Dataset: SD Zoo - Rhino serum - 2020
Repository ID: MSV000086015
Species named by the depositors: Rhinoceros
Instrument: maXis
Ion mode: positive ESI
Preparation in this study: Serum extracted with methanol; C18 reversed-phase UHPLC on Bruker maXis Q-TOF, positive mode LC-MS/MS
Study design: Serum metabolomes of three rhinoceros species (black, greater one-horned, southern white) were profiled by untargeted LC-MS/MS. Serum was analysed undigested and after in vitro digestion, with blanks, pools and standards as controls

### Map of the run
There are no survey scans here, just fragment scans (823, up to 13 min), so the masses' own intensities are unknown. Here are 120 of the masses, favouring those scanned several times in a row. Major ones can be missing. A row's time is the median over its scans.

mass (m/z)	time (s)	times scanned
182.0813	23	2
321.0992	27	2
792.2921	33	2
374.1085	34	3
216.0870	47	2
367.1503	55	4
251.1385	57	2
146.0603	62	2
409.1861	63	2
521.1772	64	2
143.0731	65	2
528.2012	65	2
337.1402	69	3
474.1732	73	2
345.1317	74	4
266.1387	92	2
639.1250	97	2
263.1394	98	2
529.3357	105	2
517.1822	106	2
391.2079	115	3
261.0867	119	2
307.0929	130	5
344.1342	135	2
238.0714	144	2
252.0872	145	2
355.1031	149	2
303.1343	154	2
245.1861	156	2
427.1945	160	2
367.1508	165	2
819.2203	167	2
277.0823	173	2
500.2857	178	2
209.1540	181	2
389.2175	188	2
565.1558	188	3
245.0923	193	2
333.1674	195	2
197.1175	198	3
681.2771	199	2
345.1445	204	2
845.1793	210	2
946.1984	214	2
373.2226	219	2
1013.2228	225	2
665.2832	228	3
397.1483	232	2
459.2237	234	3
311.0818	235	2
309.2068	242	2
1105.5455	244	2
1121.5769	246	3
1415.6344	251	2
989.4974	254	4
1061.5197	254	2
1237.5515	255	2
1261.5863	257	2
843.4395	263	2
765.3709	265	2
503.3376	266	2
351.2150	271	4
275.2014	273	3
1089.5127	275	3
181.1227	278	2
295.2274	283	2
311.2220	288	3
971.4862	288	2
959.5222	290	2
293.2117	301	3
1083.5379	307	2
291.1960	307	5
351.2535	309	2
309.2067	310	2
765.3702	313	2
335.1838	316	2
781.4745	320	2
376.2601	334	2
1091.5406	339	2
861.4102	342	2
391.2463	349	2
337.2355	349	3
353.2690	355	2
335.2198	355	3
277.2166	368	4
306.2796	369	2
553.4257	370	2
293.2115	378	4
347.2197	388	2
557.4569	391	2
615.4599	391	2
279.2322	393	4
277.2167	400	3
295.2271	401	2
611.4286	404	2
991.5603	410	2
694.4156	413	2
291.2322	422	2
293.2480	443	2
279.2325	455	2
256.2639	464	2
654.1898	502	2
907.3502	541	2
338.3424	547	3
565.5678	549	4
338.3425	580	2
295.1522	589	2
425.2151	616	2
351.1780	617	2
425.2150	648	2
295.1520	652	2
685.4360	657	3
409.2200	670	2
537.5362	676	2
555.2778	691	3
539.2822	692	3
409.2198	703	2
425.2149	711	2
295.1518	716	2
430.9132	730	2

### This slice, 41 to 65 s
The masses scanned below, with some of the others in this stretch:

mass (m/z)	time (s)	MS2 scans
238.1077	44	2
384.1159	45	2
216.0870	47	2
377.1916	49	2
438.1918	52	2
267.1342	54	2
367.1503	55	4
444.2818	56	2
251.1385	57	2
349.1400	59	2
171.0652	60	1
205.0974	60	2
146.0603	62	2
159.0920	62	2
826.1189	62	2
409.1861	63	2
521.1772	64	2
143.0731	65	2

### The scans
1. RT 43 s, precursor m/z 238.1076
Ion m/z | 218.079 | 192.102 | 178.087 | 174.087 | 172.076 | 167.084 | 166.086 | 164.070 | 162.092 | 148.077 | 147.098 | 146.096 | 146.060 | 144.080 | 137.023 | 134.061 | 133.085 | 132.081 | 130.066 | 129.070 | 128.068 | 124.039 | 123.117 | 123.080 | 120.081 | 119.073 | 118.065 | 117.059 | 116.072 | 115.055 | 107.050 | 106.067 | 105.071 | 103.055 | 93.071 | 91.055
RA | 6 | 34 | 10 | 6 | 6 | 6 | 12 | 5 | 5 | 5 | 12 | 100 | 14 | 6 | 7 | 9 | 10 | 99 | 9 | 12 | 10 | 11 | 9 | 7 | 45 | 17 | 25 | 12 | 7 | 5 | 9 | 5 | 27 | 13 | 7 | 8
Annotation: Fragments: 192.102 C11H14NO2+, 146.096 C10H12N+, 146.060 C9H8NO+, 132.081 C9H10N+, 120.081 C8H10N+, 105.071 C8H9+. Ion C12H16NO4+, likely [M+H]+ of C12H15NO4; structure open.
Possible structures for C12H15NO4 [M+H]+ (probability):
  0.06 1-carboxyethylphenylalanine, CC(NC(Cc1ccccc1)C(=O)O)C(=O)O
  0.05 N-lactoyl-phenylalanine, CC(O)C(=O)NC(Cc1ccccc1)C(=O)O
  0.89 other

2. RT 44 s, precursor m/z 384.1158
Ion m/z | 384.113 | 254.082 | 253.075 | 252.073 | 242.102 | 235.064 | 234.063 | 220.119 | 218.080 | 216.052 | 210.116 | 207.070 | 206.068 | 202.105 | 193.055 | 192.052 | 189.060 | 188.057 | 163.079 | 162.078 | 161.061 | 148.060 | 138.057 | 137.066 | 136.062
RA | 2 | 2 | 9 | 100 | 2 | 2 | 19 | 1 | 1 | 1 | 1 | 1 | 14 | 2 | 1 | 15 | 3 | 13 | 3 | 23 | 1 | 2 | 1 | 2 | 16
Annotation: Marker ions: 136.062 protonated adenine. C14H17N5O8, seen as [M+H]+. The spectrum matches S-N6-succinyladenosine, O=C(O)CC(Nc1ncnc2c1ncn2C1OC(CO)C(O)C1O)C(=O)O (MSI level 2). A positional isomer or stereoisomer could give the same spectrum.

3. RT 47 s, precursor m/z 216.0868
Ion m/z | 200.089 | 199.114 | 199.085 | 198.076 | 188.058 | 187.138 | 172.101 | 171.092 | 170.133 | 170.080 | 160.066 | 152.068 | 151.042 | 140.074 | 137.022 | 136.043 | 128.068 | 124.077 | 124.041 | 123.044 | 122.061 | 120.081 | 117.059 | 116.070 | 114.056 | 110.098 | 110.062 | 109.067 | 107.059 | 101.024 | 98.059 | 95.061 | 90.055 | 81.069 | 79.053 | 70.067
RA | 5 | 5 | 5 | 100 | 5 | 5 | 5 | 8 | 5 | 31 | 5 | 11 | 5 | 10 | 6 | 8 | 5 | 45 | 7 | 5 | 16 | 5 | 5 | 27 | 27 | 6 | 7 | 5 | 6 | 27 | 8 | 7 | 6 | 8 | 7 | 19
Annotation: Precursor loses H2O to 198.076. Assigned ions: 198.076 C9H12NO4+, 124.077 C7H10NO+, 122.061 C7H8NO+, 116.070 C5H10NO2+, 114.056 C5H8NO2+, 101.024 C4H5O3+. Tentatively Succinyl-L-proline, O=C(O)CCC(=O)N1CCCC1C(=O)O or a related isomer (C9H13NO5, [M+H]+). Likely class: Carboxylic acids and derivatives.
Possible structures for C9H13NO5 [M+H]+ (probability):
  0.45 Succinyl-L-proline, O=C(O)CCC(=O)N1CCCC1C(=O)O
  0.55 other

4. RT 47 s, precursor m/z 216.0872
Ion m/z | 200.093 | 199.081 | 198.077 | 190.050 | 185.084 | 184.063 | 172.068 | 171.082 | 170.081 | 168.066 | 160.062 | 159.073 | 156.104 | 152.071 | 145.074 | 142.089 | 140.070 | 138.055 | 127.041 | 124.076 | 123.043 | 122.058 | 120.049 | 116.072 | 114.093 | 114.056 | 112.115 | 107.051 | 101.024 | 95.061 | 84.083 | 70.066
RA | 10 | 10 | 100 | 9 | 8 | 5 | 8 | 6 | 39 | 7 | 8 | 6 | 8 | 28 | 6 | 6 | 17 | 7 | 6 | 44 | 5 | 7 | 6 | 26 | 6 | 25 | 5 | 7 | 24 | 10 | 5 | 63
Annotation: Precursor loses H2O to 198.077, CH2O2 + H2O to 152.071. Fragments: 198.077 C9H12NO4+, 152.071 C8H10NO2+, 124.076 C7H10NO+, 116.072 C5H10NO2+, 114.056 C5H8NO2+, 70.066 C4H8N+. Likely Succinyl-L-proline, O=C(O)CCC(=O)N1CCCC1C(=O)O (C9H13NO5, [M+H]+).
Possible structures for C9H13NO5 [M+H]+ (probability):
  0.73 Succinyl-L-proline, O=C(O)CCC(=O)N1CCCC1C(=O)O
  0.27 other

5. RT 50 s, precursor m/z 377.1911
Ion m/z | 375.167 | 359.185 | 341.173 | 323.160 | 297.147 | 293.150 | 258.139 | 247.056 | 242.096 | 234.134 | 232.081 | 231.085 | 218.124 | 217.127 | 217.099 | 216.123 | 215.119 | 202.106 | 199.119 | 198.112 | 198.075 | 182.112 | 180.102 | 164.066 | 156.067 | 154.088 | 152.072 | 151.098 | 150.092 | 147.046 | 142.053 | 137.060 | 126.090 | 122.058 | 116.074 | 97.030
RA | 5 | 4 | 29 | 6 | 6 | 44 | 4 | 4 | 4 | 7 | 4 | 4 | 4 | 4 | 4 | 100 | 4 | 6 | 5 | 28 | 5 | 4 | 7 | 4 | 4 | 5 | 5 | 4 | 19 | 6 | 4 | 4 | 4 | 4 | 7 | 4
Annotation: By mass alone: 152.072 C8H10NO2+, 150.092 C9H12NO+.

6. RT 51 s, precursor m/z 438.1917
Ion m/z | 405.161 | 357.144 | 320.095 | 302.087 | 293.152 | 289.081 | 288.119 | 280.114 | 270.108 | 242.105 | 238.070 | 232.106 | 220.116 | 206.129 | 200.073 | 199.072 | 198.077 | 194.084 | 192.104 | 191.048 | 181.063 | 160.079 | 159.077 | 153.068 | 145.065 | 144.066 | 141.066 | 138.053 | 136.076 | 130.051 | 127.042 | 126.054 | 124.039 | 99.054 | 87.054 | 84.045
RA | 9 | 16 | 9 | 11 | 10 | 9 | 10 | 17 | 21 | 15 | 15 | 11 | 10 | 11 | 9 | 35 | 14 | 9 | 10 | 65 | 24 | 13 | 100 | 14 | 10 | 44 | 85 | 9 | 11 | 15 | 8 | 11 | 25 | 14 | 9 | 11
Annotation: By mass alone: 159.077 C6H11N2O3+, 144.066 C6H10NO3+, 130.051 C5H8NO3+, 84.045 C4H6NO+.

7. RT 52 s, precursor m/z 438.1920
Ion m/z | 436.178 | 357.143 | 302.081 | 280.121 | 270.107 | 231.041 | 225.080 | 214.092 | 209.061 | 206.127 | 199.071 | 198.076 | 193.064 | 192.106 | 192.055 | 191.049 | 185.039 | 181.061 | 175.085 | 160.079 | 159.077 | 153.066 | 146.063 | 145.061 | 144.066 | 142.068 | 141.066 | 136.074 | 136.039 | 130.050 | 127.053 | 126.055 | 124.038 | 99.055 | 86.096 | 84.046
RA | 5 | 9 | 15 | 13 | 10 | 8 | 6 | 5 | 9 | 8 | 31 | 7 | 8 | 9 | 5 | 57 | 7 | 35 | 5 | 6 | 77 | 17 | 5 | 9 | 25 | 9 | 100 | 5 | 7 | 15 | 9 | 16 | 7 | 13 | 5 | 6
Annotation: By mass alone: 159.077 C6H11N2O3+, 144.066 C6H10NO3+, 141.066 C6H9N2O2+, 130.050 C5H8NO3+, 126.055 C6H8NO2+.

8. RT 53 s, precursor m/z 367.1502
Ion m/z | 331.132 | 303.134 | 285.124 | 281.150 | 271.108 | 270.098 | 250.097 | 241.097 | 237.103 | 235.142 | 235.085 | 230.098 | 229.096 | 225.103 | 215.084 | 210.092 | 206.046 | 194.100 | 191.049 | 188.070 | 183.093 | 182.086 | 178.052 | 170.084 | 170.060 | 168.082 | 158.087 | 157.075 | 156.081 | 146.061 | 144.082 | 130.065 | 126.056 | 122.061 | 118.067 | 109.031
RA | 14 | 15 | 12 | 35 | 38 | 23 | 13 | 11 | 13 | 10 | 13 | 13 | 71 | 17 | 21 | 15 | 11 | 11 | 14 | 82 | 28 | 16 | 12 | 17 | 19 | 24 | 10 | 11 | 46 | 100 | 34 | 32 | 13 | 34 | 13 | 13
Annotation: Fragment formulas: 156.081 C11H10N+, 146.061 C9H8NO+. Ion C17H23N2O7+, likely [M+H]+ of C17H22N2O7; structure open.
Possible structures for C17H22N2O7 [M+H]+ (probability):
  0.18 1-beta-D-Glucopyranosyl-L-tryptophan, NC(Cc1cn(C2OC(CO)C(O)C(O)C2O)c2ccccc12)C(=O)O
  0.04 O=CC(NC(Cc1c[nH]c2ccccc12)C(=O)O)C(O)C(O)C(O)CO (in silico)
  0.78 other

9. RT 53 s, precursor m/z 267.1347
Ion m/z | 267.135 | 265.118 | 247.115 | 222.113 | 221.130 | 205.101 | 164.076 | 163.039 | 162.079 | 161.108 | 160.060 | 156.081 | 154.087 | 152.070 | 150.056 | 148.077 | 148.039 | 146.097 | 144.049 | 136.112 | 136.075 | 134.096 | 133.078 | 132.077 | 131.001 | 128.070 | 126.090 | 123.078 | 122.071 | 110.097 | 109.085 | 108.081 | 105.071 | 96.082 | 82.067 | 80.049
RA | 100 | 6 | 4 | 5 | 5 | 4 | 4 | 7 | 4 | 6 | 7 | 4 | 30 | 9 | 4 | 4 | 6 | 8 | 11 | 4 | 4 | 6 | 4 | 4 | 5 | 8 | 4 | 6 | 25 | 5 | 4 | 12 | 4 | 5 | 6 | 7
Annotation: Precursor loses CH3NO to 222.113, CH2O2 to 221.130. Ion formula probably C13H19N2O4+. The call may need more than this one scan.
Possible structures for C13H18N2O4 [M+H]+ (probability):
  0.12 COC(=O)c1cc(NC(CC(C)C)C(=O)O)ccn1
  0.11 COC(=O)c1ccc(NC(CC(C)C)C(=O)O)cn1 (in silico)
  0.77 other

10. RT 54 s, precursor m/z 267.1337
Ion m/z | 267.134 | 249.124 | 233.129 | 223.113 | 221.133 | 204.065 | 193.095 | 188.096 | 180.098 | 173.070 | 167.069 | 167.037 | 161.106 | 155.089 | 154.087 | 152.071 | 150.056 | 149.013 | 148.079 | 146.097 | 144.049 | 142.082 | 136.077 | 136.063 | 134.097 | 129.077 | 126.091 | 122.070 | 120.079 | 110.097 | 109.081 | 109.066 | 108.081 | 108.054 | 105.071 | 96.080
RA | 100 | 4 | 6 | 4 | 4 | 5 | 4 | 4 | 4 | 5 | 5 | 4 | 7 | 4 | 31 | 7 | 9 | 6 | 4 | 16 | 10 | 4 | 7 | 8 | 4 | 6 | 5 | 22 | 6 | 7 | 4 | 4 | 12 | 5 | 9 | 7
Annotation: Precursor loses H2O to 249.124. By mass alone: 154.087 C8H12NO2+, 146.097 C10H12N+, 136.077 C8H10NO+, 110.097 C7H12N+, 108.081 C7H10N+. Often a marker: 136.077 (tyrosine immonium); isomers are possible.

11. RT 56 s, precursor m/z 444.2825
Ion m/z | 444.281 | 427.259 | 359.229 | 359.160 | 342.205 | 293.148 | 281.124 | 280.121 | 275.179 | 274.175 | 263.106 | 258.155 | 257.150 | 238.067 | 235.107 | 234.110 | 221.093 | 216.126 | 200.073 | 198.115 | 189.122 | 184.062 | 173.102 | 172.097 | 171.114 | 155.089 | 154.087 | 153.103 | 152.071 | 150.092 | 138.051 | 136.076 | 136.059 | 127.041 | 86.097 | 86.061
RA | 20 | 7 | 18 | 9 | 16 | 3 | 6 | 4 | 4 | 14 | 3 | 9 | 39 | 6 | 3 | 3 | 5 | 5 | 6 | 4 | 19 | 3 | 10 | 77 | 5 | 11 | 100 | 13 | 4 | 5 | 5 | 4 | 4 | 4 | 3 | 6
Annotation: By mass alone: 154.087 C8H12NO2+, 153.103 C8H13N2O+, 150.092 C9H12NO+, 86.061 C4H8NO+.

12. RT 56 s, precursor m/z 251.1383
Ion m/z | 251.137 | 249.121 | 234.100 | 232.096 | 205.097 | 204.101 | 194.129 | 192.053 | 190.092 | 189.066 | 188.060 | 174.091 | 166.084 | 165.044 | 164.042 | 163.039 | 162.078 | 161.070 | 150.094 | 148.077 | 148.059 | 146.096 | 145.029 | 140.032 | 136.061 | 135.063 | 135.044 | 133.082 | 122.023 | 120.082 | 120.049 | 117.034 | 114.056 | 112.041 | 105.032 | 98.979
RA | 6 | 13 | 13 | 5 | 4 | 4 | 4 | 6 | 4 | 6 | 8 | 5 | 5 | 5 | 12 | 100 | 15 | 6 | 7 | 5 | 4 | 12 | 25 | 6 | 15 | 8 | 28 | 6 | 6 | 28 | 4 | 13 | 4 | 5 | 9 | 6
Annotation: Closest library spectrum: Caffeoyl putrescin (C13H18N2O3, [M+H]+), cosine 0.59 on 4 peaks; too weak to name it.

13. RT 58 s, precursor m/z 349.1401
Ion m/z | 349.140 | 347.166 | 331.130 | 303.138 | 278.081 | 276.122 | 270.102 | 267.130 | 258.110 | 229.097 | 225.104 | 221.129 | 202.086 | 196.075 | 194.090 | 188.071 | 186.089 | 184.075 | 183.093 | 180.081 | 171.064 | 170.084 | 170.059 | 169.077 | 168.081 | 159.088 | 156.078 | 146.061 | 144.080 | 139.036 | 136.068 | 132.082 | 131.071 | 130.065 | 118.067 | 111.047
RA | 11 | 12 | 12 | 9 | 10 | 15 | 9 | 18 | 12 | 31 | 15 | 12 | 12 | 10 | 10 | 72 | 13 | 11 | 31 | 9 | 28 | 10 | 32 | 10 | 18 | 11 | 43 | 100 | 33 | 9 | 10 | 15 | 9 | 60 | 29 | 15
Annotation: Elutes with scan 8, and the two masses fit one molecule, C17H22N2O7, as [M+H]+ there and [M+H-H2O]+ here. The ion is then C17H21N2O6+.

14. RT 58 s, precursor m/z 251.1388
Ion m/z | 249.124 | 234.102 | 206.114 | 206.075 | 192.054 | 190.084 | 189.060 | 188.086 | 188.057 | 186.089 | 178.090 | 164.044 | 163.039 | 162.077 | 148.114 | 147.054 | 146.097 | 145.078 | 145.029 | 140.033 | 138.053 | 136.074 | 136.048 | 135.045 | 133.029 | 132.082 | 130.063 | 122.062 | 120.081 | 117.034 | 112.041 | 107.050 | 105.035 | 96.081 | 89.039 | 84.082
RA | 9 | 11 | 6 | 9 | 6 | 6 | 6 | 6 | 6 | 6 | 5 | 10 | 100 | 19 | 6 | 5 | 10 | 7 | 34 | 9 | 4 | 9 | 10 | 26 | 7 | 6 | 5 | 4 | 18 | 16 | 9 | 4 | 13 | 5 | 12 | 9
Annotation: Fragments: 163.039 C9H7O3+, 135.045 C8H7O2+. Ion formula probably C13H19N2O3+.
Possible structures for C13H18N2O3 [M+H]+ (probability):
  0.45 Caffeoyl putrescin, NCCCCNC(=O)C=Cc1ccc(O)c(O)c1
  0.55 other

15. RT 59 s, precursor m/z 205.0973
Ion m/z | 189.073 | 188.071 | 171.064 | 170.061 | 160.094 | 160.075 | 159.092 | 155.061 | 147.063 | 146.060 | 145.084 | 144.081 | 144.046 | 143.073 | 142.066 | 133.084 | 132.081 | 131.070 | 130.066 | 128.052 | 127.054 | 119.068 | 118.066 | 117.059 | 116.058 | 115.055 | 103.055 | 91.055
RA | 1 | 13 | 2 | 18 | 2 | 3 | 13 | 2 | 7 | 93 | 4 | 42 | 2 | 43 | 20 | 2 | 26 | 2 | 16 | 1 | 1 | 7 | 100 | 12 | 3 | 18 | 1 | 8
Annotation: Assigned product ions: 146.060 C9H8NO+, 144.081 C10H10N+, 142.066 C10H8N+, 132.081 C9H10N+, 118.066 C8H8N+, 115.055 C9H7+. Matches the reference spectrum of Tryptophan. Formula C11H12N2O2, ion [M+H]+, structure NC(Cc1c[nH]c2ccccc12)C(=O)O. A positional isomer or stereoisomer could give the same spectrum.

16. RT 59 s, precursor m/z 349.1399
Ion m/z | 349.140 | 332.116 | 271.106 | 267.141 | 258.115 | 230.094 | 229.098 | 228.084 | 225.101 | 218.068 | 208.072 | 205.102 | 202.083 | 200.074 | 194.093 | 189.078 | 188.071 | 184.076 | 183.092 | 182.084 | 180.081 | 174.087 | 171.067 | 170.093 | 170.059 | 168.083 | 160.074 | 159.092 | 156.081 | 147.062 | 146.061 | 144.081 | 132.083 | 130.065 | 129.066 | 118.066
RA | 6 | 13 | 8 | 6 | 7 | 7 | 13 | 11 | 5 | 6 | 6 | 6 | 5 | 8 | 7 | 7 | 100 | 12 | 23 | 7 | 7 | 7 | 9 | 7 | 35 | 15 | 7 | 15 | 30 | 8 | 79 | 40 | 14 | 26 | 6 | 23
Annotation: Elutes with scan 8, and together they fit one molecule, C17H22N2O7, as [M+H]+ there and [M+H-H2O]+ here. That would make the ion C17H21N2O6+.

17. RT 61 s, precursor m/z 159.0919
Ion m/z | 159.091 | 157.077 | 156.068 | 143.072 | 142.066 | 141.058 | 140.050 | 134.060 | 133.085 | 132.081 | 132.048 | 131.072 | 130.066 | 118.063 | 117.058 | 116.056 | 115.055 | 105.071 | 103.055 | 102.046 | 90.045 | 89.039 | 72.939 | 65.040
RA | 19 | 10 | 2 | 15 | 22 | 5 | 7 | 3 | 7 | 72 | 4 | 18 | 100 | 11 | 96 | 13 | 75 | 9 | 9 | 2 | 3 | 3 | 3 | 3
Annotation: Assigned product ions: 130.066 C9H8N+, 115.055 C9H7+. Composition C10H11N2+; not identified further.

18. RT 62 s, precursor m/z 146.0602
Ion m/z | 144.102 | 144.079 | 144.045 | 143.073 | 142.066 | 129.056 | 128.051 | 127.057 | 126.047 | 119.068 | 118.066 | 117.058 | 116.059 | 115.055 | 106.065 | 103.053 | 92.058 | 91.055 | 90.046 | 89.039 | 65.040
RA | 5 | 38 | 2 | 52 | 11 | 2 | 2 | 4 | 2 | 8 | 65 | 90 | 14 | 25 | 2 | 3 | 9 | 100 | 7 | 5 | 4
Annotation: Fragments: 118.066 C8H8N+, 91.055 C7H7+, 89.039 C7H5+. Composition C9H8NO+; not identified further. Possibly formed in the source.

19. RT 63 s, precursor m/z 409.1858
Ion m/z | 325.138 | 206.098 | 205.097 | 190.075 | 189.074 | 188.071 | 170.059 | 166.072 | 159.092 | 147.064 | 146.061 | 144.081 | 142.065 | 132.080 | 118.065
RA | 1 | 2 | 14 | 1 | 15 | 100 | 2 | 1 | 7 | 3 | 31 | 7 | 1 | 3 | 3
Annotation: Fragments: 205.097 C11H13N2O2+, 188.071 C11H10NO2+, 159.092 C10H11N2+, 146.061 C9H8NO+, 144.081 C10H10N+. Composition C22H25N4O4+; not identified further.

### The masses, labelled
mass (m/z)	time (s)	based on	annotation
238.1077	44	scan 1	probably C12H15NO4 [M+H]+
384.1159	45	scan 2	putatively S-N6-succinyladenosine, C14H17N5O8 [M+H]+
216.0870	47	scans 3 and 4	likely Succinyl-L-proline, C9H13NO5 [M+H]+
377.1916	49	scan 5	unlabelled
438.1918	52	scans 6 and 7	unlabelled
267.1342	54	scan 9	tentatively C13H19N2O4+
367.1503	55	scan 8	probably C17H22N2O7 [M+H]+
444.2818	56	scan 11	unlabelled
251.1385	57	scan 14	tentatively C13H19N2O3+
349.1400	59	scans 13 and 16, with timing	probably [M+H-H2O]+ of the molecule that gives 367.1503 (C17H22N2O7)
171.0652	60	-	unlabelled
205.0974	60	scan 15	putatively Tryptophan, C11H12N2O2 [M+H]+
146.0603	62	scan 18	C9H8NO+
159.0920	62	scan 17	C10H11N2+
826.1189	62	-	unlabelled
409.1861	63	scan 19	C22H25N4O4+
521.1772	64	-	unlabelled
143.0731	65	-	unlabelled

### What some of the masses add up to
- At 55 s, 2 masses probably come from one molecule, C17H22N2O7: 367.1503 [M+H]+ and 349.1400 [M+H-H2O]+.